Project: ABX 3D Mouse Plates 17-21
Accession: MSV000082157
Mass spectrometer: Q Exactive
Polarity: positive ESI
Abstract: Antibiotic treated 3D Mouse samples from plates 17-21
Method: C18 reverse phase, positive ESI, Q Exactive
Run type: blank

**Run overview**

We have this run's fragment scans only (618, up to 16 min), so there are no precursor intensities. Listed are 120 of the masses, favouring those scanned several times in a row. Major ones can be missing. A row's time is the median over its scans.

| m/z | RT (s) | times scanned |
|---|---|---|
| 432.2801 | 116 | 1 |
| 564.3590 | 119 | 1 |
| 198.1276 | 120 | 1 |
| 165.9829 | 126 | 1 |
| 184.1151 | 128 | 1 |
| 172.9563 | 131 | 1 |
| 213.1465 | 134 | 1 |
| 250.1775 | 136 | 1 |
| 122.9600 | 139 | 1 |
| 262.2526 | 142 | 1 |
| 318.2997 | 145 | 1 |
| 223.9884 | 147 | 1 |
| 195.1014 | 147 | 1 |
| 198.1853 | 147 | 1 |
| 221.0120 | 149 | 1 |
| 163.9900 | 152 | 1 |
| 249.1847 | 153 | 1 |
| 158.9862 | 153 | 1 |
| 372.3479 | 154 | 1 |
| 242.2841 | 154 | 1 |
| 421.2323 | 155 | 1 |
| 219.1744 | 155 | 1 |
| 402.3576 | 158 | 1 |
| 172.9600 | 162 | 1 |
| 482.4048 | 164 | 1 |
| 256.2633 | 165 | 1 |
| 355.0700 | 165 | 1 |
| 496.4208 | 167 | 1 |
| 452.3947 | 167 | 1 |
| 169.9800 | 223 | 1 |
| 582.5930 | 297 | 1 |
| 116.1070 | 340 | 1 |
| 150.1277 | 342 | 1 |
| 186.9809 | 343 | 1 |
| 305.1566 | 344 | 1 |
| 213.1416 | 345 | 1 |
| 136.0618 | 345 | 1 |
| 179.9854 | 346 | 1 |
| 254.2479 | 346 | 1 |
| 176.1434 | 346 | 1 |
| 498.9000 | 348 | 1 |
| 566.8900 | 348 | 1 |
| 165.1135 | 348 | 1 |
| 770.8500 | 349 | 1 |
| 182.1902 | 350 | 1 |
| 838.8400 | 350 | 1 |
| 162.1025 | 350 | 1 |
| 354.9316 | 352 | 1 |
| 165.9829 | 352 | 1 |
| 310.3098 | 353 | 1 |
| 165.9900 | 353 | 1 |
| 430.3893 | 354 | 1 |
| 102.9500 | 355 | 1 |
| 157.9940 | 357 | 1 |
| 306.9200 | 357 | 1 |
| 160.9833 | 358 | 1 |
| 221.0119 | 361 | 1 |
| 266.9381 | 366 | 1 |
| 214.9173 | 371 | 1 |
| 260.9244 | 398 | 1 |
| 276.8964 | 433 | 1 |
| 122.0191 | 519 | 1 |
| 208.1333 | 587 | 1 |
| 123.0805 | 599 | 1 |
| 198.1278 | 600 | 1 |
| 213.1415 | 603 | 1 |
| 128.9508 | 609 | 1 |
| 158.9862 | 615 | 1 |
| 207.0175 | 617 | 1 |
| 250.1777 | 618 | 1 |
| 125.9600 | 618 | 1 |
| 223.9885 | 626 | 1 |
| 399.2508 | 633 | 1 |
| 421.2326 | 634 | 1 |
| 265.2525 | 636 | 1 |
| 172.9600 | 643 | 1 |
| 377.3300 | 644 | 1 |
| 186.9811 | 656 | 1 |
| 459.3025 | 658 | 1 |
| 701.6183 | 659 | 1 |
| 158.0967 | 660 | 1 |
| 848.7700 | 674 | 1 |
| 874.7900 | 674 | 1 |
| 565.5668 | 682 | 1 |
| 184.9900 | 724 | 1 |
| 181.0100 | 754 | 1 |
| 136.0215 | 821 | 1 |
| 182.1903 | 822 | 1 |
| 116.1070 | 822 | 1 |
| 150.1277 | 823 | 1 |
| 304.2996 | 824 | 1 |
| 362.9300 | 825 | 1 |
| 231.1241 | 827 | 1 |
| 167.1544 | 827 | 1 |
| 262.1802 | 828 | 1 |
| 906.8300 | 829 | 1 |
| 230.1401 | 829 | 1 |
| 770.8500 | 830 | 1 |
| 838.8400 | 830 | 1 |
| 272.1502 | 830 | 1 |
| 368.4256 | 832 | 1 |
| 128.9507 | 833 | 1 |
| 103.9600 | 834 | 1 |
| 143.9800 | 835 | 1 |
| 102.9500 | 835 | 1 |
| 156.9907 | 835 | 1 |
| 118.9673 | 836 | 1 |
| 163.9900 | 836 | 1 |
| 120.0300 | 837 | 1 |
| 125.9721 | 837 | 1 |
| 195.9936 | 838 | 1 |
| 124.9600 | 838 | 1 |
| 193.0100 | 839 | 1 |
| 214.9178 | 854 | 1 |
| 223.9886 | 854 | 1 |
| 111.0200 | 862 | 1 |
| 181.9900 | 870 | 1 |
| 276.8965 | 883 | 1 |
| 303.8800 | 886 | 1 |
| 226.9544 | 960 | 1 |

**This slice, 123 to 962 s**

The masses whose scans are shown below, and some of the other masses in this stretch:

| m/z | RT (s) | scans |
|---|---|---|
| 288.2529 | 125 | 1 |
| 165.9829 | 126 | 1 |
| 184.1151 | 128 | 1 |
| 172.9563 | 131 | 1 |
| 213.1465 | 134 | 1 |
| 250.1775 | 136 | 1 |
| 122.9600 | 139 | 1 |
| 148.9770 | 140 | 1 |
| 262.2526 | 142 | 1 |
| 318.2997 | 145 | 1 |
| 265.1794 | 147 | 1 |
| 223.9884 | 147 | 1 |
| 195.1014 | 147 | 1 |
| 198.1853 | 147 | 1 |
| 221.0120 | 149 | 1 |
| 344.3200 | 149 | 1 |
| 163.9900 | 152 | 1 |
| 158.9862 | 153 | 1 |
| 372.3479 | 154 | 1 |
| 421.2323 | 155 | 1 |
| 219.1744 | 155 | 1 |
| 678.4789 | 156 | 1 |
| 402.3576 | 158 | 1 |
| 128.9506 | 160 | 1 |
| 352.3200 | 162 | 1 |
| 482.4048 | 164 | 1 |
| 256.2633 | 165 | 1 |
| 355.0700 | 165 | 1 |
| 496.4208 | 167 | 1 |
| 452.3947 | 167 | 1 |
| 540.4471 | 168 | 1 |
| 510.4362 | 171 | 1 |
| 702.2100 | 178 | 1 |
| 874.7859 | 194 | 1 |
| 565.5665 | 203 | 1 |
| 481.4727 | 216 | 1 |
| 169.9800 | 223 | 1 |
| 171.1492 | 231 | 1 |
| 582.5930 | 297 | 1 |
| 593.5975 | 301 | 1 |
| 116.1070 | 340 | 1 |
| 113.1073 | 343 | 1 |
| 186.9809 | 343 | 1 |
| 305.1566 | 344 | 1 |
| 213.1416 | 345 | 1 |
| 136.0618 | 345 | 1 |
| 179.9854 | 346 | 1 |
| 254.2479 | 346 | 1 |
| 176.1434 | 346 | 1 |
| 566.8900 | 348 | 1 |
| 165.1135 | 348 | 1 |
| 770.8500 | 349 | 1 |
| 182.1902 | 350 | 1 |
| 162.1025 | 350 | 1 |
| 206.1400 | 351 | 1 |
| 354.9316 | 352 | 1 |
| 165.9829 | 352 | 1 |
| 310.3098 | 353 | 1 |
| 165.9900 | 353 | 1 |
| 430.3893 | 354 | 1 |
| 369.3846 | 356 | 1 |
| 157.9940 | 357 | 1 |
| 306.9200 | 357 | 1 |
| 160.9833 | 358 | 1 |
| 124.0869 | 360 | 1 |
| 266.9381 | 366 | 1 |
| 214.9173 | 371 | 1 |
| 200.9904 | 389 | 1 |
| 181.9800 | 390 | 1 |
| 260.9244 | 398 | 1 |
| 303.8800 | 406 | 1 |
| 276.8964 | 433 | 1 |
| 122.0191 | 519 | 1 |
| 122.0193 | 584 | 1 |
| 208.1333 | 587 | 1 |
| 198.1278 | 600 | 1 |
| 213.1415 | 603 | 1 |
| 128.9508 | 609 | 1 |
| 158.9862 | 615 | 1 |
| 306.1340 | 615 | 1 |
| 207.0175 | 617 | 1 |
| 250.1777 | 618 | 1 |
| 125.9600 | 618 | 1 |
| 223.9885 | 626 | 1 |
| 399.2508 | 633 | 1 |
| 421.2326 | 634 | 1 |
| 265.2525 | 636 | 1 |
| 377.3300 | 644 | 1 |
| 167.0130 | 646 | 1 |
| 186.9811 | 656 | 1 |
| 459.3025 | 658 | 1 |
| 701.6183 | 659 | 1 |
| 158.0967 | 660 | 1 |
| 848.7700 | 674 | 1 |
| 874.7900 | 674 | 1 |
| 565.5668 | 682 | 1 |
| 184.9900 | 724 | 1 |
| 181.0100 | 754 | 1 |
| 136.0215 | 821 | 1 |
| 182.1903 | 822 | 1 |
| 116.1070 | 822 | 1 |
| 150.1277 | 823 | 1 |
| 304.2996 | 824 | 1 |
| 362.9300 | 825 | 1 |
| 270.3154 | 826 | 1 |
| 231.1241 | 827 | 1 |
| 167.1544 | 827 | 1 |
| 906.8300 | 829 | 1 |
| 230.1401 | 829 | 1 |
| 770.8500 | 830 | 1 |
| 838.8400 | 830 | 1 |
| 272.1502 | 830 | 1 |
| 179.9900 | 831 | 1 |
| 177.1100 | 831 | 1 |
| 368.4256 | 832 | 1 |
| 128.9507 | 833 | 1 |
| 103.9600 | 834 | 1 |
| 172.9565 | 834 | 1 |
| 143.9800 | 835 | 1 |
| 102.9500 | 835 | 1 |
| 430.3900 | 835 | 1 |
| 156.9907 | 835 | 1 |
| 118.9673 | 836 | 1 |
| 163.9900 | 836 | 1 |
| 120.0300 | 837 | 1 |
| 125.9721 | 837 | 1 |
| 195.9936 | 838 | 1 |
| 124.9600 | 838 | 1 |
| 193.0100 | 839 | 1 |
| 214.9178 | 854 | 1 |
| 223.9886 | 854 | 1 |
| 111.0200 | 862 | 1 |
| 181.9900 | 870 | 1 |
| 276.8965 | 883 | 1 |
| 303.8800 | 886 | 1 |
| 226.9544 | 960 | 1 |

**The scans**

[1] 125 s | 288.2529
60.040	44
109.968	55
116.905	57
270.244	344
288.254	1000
Likely formula C16H33NO3 ([M+H]+, ion C16H34NO3+).
Candidates for C16H33NO3 [M+H]+, with the chance of each:
2-(hydroxymethyl)-5-undecylpyrrolidine-3,4-diol, CCCCCCCCCCCC1NC(CO)C(O)C1O (0.05)
3-hydroxy-N-(2-hydroxyethyl)tetradecanamide, CCCCCCCCCCCC(O)CC(=O)NCCO (in silico) (0.04)
6-decyl-2-(hydroxymethyl)piperidine-3,4-diol, CCCCCCCCCCC1CC(O)C(O)C(CO)N1 (0.03)
something else (0.88)
Peak assignments:
m/z 288.254 C16H34NO3+ precursor
m/z 270.244 C16H32NO2+ (H2O lost)

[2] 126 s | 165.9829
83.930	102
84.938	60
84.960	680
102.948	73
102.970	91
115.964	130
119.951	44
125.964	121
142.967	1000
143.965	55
Likely inorganic or metal-containing ion.

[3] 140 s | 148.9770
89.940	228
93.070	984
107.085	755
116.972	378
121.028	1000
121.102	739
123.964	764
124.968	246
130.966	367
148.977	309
Ion formula probably C3H4ClFNaO2+. This spectrum alone may not be enough to confirm it.

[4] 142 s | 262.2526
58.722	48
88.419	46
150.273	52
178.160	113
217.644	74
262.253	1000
The ion is C18H32N+. A better scan would help confirm this.

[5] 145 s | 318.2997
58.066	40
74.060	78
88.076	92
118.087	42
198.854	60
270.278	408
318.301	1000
The ion is C18H40NO3+.
Candidates for C18H39NO3 [M+H]+, with the chance of each:
N,N-bis(2-hydroxyethyl)tetradecan-1-amine oxide, CCCCCCCCCCCCCC[N+]([O-])(CCO)CCO (0.27)
something else (0.73)
Peak assignments:
m/z 318.301 C18H40NO3+ precursor
m/z 270.278 C17H36NO+ (CH4O2 lost)
m/z 118.087 C5H12NO2+
m/z 88.076 C4H10NO+
m/z 74.060 C3H8NO+
m/z 58.066 C3H8N+

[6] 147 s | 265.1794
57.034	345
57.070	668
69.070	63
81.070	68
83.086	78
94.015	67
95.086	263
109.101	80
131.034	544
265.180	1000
The ion is C16H25O3+.
Peak assignments:
m/z 265.180 C16H25O3+ precursor
m/z 109.101 C8H13+
m/z 95.086 C7H11+
m/z 83.086 C6H11+
m/z 81.070 C6H9+
m/z 69.070 C5H9+
m/z 57.070 C4H9+
m/z 57.034 C3H5O+

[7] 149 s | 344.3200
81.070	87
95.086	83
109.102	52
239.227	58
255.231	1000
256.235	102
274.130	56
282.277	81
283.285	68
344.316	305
Not annotated.

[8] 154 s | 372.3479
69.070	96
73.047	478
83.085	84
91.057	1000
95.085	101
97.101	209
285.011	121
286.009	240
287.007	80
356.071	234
Ion formula probably C22H46NO3+. Much of the strong signal is not assigned to this ion.

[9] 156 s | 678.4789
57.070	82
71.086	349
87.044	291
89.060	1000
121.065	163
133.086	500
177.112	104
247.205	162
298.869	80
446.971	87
Likely formula C35H64O11 ([M+NH4]+, ion C35H68NO11+). Likely class: Phenol ethers.
Candidates for C35H64O11 [M+NH4]+, with the chance of each:
CCCCCCCCCc1ccc(OCCOCCOCCOCCOCCOCCOCCOCCOCCOCCO)cc1 (0.29)
CCCCCCC(C)(C)c1ccc(OCCOCCOCCOCCOCCOCCOCCOCCOCCOCCO)cc1 (0.14)
CC(C)C(C)CC(C)(C)c1ccc(OCCOCCOCCOCCOCCOCCOCCOCCOCCOCCO)cc1 (0.06)
CC(C)CCCCCCc1ccc(OCCOCCOCCOCCOCCOCCOCCOCCOCCOCCO)cc1 (0.03)
something else (0.48)
Peak assignments:
m/z 247.205 C17H27O+
m/z 177.112 C8H17O4+
m/z 133.086 C6H13O3+
m/z 121.065 C8H9O+
m/z 89.060 C4H9O2+
m/z 87.044 C4H7O2+
m/z 71.086 C5H11+
m/z 57.070 C4H9+

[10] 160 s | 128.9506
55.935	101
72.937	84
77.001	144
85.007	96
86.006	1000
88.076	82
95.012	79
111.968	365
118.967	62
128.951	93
Likely inorganic or metal-containing ion. A better scan would help confirm this.

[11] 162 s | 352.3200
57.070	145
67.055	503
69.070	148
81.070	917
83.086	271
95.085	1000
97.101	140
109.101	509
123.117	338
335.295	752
Likely formula C22H38O2 ([M+NH4]+, ion C22H42NO2+). Likely class: Fatty Acyls.
Peak assignments:
m/z 335.295 C22H39O2+ (NH3 lost)
m/z 123.117 C9H15+
m/z 109.101 C8H13+
m/z 97.101 C7H13+
m/z 95.085 C7H11+
m/z 83.086 C6H11+
m/z 81.070 C6H9+
m/z 69.070 C5H9+
m/z 67.055 C5H7+
m/z 57.070 C4H9+

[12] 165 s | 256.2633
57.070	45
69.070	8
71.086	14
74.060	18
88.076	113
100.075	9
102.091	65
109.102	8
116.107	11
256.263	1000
Neutral formula C16H33NO ([M+H]+); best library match Palmitamide, SMILES CCCCCCCCCCCCCCCC(N)=O. Lipid shorthand: FA 16:0 amide. Chain isomers are possible.
Peak assignments:
m/z 256.263 C16H34NO+ precursor
m/z 116.107 C6H14NO+
m/z 109.102 C8H13+
m/z 102.091 C5H12NO+
m/z 100.075 C5H10NO+
m/z 88.076 C4H10NO+
m/z 74.060 C3H8NO+
m/z 71.086 C5H11+
m/z 69.070 C5H9+
m/z 57.070 C4H9+

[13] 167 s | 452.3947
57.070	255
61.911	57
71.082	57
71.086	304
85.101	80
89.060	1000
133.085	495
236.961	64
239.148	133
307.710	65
[M+NH4]+ of C24H50O6; a weak lead is CCCCCCCCCCCCCCOCCOCCOCCOCCOCCO or something close to it. Likely class: Organooxygen compounds.
Candidates for C24H50O6 [M+NH4]+, with the chance of each:
CCCCCCCCCCCCCCOCCOCCOCCOCCOCCO (0.48)
something else (0.52)
Peak assignments:
m/z 239.148 C10H23O6+
m/z 85.101 C6H13+
m/z 71.086 C5H11+
m/z 57.070 C4H9+

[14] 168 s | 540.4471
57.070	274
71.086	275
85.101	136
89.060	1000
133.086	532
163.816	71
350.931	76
Likely formula C28H58O8 ([M+NH4]+, ion C28H62NO8+). Likely class: Organooxygen compounds.
Candidates for C28H58O8 [M+NH4]+, with the chance of each:
CCCCCCCCCCCCCCOCCOCCOCCOCCOCCOCCOCCO (0.54)
something else (0.46)
Peak assignments:
m/z 85.101 C6H13+
m/z 71.086 C5H11+
m/z 57.070 C4H9+

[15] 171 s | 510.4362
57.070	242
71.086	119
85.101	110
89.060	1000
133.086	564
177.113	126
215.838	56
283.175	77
Likely formula C27H56O7 ([M+NH4]+, ion C27H60NO7+). Likely class: Organooxygen compounds.
Candidates for C27H56O7 [M+NH4]+, with the chance of each:
CCCCCCCCCCCCCCCOCCOCCOCCOCCOCCOCCO (0.58)
something else (0.42)
Peak assignments:
m/z 283.175 C12H27O7+
m/z 85.101 C6H13+
m/z 71.086 C5H11+
m/z 57.070 C4H9+

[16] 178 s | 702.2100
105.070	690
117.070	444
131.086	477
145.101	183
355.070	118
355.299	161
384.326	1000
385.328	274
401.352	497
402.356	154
Likely siloxane background ion. A better scan would help confirm this.

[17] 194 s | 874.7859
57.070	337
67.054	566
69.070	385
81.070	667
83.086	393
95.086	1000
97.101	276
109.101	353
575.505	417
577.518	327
triacylglycerol; TG 52:3; C55H100O6; [M+NH4]+. Sum composition; the individual chains are not resolved.
Peak assignments:
m/z 577.518 C37H69O4+
m/z 575.505 C37H67O4+
m/z 109.101 C8H13+
m/z 97.101 C7H13+
m/z 95.086 C7H11+
m/z 83.086 C6H11+
m/z 81.070 C6H9+
m/z 69.070 C5H9+
m/z 67.054 C5H7+
m/z 57.070 C4H9+

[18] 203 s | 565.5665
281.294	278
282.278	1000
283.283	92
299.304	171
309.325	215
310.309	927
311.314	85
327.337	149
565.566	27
Likely formula C36H72N2O2 ([M+H]+, ion C36H73N2O2+). Likely class: Fatty Acyls.
Candidates for C36H72N2O2 [M+H]+, with the chance of each:
N-[2-(hexadecanoylamino)ethyl]octadecanamide, CCCCCCCCCCCCCCCCCC(=O)NCCNC(=O)CCCCCCCCCCCCCCC (0.55)
something else (0.45)
Peak assignments:
m/z 565.566 C36H73N2O2+ precursor
m/z 327.337 C20H43N2O+
m/z 310.309 C20H40NO+
m/z 309.325 C20H41N2+
m/z 299.304 C18H39N2O+
m/z 282.278 C18H36NO+
m/z 281.294 C18H37N2+

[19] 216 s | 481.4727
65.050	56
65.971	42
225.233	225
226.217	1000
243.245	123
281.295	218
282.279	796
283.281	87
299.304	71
Likely formula C30H60N2O2 ([M+H]+, ion C30H61N2O2+).
Candidates for C30H60N2O2 [M+H]+, with the chance of each:
CCCCCCCCCCCCCCCC(=O)NCCNC(=O)CCCCCCCCCCC (in silico) (0.18)
something else (0.82)
Peak assignments:
m/z 282.279 C18H36NO+
m/z 281.295 C18H37N2+
m/z 226.217 C14H28NO+
m/z 225.233 C14H29N2+

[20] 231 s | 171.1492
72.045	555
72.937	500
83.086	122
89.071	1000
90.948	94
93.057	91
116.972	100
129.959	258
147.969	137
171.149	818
Likely formula C9H18N2O ([M+H]+, ion C9H19N2O+).
Candidates for C9H18N2O [M+H]+, with the chance of each:
3-Cyclohexyl-1,1-dimethylurea, CN(C)C(=O)NC1CCCCC1 (0.29)
something else (0.71)
Peak assignments:
m/z 171.149 C9H19N2O+ precursor
m/z 89.071 C3H9N2O+ (C6H10 lost)
m/z 83.086 C6H11+ (C3H8N2O lost)
m/z 72.045 C3H6NO+ (C6H13N lost)

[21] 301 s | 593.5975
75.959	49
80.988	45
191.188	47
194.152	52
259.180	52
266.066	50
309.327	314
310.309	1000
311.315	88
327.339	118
[M+H]+ of C38H76N2O2; a weak lead is CCCCCCCCCCCCCCCCCC(=O)NCCNC(=O)CCCCCCCCCCCCCCCCC or something close to it.
Candidates for C38H76N2O2 [M+H]+, with the chance of each:
CCCCCCCCCCCCCCCCCC(=O)NCCNC(=O)CCCCCCCCCCCCCCCCC (0.43)
something else (0.57)
Peak assignments:
m/z 310.309 C20H40NO+
m/z 309.327 C20H41N2+

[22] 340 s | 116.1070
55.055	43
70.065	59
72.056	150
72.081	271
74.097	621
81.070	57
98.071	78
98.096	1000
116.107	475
The ion is C6H14NO+.
Peak assignments:
m/z 116.107 C6H14NO+ precursor
m/z 98.096 C6H12N+ (H2O lost)
m/z 81.070 C6H9+ (H2O + NH3 lost)
m/z 74.097 C4H12N+ (C2H2O lost)
m/z 72.081 C4H10N+ (C2H4O lost)
m/z 70.065 C4H8N+ (C2H6O lost)
m/z 55.055 C4H7+ (C2H7NO lost)

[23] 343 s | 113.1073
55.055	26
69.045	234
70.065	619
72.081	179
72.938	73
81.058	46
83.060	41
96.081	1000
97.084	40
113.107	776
Likely formula C6H12N2 ([M+H]+, ion C6H13N2+).
Peak assignments:
m/z 113.107 C6H13N2+ precursor
m/z 96.081 C6H10N+ (NH3 lost)
m/z 83.060 C4H7N2+ (C2H6 lost)
m/z 72.081 C4H10N+ (C2H3N lost)
m/z 70.065 C4H8N+ (C2H5N lost)
m/z 69.045 C3H5N2+ (C3H8 lost)

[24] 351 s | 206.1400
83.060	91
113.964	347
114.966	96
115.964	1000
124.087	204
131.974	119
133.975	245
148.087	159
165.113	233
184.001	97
The ion is C10H16N5+. Another ion of the same compound would help confirm this. Much of the strong signal is not assigned to this ion.

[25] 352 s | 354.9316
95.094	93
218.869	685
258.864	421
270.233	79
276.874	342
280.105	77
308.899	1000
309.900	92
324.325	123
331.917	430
Likely inorganic or metal-containing ion.

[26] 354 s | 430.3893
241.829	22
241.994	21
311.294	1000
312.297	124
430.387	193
Ion formula probably C25H52NO4+.
Candidates for C25H52NO4 [M]+, with the chance of each:
bis(2-hydroxyethyl)-methyl-(2-octadecanoyloxyethyl)azanium, CCCCCCCCCCCCCCCCCC(=O)OCC[N+](C)(CCO)CCO (0.27)
something else (0.73)
Peak assignments:
m/z 430.387 C25H52NO4+ precursor
m/z 311.294 C20H39O2+

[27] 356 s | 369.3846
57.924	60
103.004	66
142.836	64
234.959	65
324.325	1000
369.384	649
Likely formula C23H48N2O ([M+H]+, ion C23H49N2O+).
Peak assignments:
m/z 369.384 C23H49N2O+ precursor
m/z 324.325 C21H42NO+ (C2H7N lost)

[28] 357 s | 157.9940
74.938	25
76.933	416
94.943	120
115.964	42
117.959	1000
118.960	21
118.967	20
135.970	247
Likely inorganic or metal-containing ion.

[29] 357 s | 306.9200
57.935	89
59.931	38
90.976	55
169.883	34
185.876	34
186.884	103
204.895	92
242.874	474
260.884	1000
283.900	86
Likely inorganic or metal-containing ion.

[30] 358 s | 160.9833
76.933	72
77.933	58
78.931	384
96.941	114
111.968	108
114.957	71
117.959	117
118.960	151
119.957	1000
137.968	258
Likely inorganic or metal-containing ion.

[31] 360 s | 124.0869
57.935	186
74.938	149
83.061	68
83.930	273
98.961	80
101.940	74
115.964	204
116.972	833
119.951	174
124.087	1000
Likely inorganic or metal-containing ion.

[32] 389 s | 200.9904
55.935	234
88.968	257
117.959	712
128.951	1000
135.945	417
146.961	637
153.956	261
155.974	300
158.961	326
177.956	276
Likely inorganic or metal-containing ion.

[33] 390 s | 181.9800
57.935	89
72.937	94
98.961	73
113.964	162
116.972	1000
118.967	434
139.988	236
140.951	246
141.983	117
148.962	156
Likely inorganic or metal-containing ion.

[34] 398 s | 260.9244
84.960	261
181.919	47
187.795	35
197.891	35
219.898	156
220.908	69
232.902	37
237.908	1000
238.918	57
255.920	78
Likely inorganic or metal-containing ion.

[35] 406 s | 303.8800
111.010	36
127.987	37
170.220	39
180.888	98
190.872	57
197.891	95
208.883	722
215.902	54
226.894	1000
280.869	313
Likely inorganic or metal-containing ion.

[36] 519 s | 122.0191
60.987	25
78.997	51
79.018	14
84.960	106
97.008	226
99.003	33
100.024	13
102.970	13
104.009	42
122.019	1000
Precursor loses H2O to 104.009.

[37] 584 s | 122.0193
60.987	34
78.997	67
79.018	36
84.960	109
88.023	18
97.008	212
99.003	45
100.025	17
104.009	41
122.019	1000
Precursor loses H2O to 104.009.

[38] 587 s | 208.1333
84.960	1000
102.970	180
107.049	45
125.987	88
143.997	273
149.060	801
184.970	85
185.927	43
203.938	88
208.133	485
Ion formula probably C12H18NO2+. A better scan would help confirm this. Much of the strong signal is not assigned to this ion.

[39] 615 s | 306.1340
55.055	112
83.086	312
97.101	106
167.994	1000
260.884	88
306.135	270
Ion formula probably C17H24NS2+.
Peak assignments:
m/z 306.135 C17H24NS2+ precursor
m/z 167.994 C7H6NS2+
m/z 97.101 C7H13+
m/z 83.086 C6H11+
m/z 55.055 C4H7+

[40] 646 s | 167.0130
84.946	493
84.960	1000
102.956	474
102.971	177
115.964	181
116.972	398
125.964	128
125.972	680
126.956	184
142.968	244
Likely inorganic or metal-containing ion.

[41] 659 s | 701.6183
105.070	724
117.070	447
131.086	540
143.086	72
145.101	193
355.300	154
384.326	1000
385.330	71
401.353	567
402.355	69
Ion formula probably C44H81N2O4+. Likely class: Fatty Acyls.
Candidates for C44H80N2O4 [M+H]+, with the chance of each:
CCCCCCC(O)CCCCCCCCCCC(=O)NCc1cccc(CNC(=O)CCCCCCCCCCC(O)CCCCCC)c1 (0.33)
something else (0.67)
Peak assignments:
m/z 401.353 C26H45N2O+
m/z 384.326 C26H42NO+
m/z 355.300 C25H39O+
m/z 145.101 C11H13+
m/z 143.086 C11H11+
m/z 131.086 C10H11+
m/z 117.070 C9H9+
m/z 105.070 C8H9+

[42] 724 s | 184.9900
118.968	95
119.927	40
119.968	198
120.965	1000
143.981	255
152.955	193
Likely inorganic or metal-containing ion.

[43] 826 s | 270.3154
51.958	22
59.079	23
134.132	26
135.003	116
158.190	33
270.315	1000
The ion is C18H40N+.

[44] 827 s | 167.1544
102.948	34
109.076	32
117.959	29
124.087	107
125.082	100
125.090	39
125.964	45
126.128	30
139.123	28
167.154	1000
The ion is C10H19N2+. Another ion of the same compound would help confirm this.

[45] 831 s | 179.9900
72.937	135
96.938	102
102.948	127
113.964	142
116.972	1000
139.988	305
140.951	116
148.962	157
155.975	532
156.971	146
Likely inorganic or metal-containing ion.

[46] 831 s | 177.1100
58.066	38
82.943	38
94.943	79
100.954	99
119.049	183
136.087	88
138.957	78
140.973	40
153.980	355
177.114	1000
Not annotated.

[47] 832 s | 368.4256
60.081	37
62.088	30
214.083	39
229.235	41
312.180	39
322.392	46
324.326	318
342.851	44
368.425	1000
Ion formula probably C25H54N+.

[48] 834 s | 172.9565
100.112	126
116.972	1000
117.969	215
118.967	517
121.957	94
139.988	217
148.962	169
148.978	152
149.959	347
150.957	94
Likely inorganic or metal-containing ion.

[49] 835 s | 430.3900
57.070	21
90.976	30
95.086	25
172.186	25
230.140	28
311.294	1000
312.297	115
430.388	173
Ion formula probably C25H52NO4+.
Candidates for C25H52NO4 [M]+, with the chance of each:
bis(2-hydroxyethyl)-methyl-(2-octadecanoyloxyethyl)azanium, CCCCCCCCCCCCCCCCCC(=O)OCC[N+](C)(CCO)CCO (0.27)
something else (0.73)
Peak assignments:
m/z 430.388 C25H52NO4+ precursor
m/z 311.294 C20H39O2+

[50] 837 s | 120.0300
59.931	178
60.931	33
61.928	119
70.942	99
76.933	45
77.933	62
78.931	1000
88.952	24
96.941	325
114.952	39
Likely inorganic or metal-containing ion.

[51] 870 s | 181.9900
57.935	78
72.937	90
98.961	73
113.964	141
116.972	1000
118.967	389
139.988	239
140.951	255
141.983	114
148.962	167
Likely inorganic or metal-containing ion.

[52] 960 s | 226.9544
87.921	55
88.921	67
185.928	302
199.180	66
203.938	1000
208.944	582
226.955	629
Likely salt cluster ion.

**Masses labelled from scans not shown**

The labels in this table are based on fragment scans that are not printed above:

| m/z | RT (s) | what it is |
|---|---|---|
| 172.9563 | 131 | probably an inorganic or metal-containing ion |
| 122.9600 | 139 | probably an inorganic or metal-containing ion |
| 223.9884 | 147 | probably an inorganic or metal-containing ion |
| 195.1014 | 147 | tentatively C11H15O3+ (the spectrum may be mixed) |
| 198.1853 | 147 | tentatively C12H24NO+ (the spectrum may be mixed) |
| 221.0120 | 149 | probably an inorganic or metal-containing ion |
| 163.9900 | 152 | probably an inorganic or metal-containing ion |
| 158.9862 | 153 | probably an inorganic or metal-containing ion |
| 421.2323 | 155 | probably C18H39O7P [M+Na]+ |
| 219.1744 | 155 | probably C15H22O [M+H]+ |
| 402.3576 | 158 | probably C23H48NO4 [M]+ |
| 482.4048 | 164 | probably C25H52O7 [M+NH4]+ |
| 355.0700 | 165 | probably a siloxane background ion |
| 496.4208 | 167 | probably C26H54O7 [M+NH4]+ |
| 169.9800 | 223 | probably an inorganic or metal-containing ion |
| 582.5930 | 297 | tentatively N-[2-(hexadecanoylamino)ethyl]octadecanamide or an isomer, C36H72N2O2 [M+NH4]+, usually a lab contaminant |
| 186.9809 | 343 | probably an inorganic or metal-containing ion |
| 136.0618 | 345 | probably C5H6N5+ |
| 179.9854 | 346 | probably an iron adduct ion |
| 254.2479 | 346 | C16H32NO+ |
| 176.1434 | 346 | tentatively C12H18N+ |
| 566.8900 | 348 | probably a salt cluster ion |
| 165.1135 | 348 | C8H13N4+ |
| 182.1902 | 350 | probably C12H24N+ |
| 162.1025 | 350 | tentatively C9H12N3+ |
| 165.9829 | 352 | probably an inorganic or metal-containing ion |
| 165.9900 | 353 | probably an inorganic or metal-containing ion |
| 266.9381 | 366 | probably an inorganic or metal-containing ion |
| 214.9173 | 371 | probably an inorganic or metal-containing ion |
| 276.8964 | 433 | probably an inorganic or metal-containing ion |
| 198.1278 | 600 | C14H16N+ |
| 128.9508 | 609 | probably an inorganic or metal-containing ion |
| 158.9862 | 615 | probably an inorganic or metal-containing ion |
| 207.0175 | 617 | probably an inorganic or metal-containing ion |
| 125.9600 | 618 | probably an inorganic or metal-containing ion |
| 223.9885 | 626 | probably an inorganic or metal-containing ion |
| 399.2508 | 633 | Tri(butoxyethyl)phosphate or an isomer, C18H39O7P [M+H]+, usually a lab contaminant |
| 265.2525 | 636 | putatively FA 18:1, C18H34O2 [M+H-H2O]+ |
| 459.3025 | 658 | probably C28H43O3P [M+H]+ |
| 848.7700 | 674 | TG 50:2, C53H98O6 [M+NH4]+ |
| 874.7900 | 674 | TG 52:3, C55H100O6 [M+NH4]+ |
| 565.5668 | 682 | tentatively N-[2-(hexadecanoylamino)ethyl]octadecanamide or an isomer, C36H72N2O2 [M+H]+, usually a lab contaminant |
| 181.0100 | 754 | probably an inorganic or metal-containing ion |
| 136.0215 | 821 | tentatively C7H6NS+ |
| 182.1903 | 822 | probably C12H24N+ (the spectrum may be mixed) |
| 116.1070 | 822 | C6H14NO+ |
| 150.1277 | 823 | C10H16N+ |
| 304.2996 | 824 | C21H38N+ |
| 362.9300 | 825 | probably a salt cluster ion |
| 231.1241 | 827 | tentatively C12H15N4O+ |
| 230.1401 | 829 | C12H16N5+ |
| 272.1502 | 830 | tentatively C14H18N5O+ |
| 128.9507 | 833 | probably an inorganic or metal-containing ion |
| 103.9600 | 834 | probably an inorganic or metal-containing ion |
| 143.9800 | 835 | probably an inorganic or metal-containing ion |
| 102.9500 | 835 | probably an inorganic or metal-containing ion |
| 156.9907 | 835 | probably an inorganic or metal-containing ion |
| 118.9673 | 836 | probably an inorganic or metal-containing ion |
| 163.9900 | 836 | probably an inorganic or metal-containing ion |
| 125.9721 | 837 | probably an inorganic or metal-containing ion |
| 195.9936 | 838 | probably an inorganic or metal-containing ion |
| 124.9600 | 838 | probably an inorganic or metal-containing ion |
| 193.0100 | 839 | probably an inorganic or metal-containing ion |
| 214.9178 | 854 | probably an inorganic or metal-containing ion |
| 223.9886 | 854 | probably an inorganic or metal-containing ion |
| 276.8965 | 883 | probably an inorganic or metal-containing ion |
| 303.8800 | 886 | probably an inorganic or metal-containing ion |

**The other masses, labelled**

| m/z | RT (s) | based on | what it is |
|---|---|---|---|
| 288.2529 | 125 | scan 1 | probably C16H33NO3 [M+H]+ |
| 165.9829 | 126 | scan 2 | probably an inorganic or metal-containing ion |
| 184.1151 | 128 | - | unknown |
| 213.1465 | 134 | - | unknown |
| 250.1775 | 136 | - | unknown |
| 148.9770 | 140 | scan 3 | tentatively C3H4ClFNaO2+ |
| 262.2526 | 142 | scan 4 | probably C18H32N+ |
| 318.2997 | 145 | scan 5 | C18H40NO3+ |
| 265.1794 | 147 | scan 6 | C16H25O3+ |
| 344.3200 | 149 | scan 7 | unknown |
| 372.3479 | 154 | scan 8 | tentatively C22H46NO3+ (the spectrum may be mixed) |
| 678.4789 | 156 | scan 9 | probably C35H64O11 [M+NH4]+ |
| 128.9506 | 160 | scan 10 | probably an inorganic or metal-containing ion |
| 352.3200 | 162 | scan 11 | probably C22H38O2 [M+NH4]+ |
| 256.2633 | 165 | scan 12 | putatively Palmitamide or an isomer, C16H33NO [M+H]+, usually a lab contaminant |
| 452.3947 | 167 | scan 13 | tentatively CCCCCCCCCCCCCCOCCOCCOCCOCCOCCO or an isomer, C24H50O6 [M+NH4]+, usually a lab contaminant |
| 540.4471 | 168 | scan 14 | probably C28H58O8 [M+NH4]+ |
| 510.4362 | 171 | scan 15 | probably C27H56O7 [M+NH4]+ |
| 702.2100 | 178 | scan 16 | probably a siloxane background ion |
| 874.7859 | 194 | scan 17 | TG 52:3, C55H100O6 [M+NH4]+ |
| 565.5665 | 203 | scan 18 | probably C36H72N2O2 [M+H]+ |
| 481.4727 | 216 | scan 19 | probably C30H60N2O2 [M+H]+ |
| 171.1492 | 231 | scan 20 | probably C9H18N2O [M+H]+ |
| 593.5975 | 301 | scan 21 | tentatively CCCCCCCCCCCCCCCCCC(=O)NCCNC(=O)CCCCCCCCCCCCCCCCC or an isomer, C38H76N2O2 [M+H]+, usually a lab contaminant |
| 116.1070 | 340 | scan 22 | C6H14NO+ |
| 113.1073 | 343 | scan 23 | probably C6H12N2 [M+H]+ |
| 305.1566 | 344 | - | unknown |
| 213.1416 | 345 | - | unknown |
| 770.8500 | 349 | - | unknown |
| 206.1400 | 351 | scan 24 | probably C10H16N5+ (the spectrum may be mixed) |
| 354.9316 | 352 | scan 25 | probably an inorganic or metal-containing ion |
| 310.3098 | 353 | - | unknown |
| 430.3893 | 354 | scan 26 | tentatively C25H52NO4+ |
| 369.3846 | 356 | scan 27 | probably C23H48N2O [M+H]+ |
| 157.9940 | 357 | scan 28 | probably an inorganic or metal-containing ion |
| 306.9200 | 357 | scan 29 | probably an inorganic or metal-containing ion |
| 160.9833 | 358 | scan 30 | probably an inorganic or metal-containing ion |
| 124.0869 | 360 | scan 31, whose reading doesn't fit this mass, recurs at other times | unknown (perhaps background, or a peak's tail) |
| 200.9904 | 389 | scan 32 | probably an inorganic or metal-containing ion |
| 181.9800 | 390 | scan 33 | probably an inorganic or metal-containing ion |
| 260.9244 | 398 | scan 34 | probably an inorganic or metal-containing ion |
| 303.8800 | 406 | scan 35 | probably an inorganic or metal-containing ion |
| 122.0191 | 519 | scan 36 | unknown |
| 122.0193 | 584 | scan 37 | unknown |
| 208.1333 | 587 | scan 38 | tentatively C12H18NO2+ (the spectrum may be mixed) |
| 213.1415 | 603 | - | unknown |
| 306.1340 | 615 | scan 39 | tentatively C17H24NS2+ |
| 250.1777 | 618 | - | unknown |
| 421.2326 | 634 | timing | probably [M+Na]+ of the molecule that gives 399.2508 (Tri(butoxyethyl)phosphate or an isomer), usually a lab contaminant |
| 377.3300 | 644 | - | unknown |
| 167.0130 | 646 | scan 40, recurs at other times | probably an inorganic or metal-containing ion (perhaps background, or a peak's tail) |
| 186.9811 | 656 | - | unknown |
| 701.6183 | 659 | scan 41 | tentatively C44H81N2O4+ |
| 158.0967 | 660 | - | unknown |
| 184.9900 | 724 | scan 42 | probably an inorganic or metal-containing ion |
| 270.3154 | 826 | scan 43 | probably C18H40N+ |
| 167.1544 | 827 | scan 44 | probably C10H19N2+ |
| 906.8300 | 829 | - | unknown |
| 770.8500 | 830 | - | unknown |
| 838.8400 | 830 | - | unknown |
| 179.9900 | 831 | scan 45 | probably an inorganic or metal-containing ion |
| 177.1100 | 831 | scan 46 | unknown |
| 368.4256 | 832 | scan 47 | tentatively C25H54N+ |
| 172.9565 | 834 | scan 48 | probably an inorganic or metal-containing ion |
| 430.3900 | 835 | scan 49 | tentatively C25H52NO4+ |
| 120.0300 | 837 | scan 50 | probably an inorganic or metal-containing ion |
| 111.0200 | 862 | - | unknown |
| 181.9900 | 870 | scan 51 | probably an inorganic or metal-containing ion |
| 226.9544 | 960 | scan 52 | probably a salt cluster ion |

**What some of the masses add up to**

- At 633 s, 2 masses probably come from one molecule, Tri(butoxyethyl)phosphate or an isomer (C18H39O7P), usually a lab contaminant: 399.2508 [M+H]+ and 421.2326 [M+Na]+.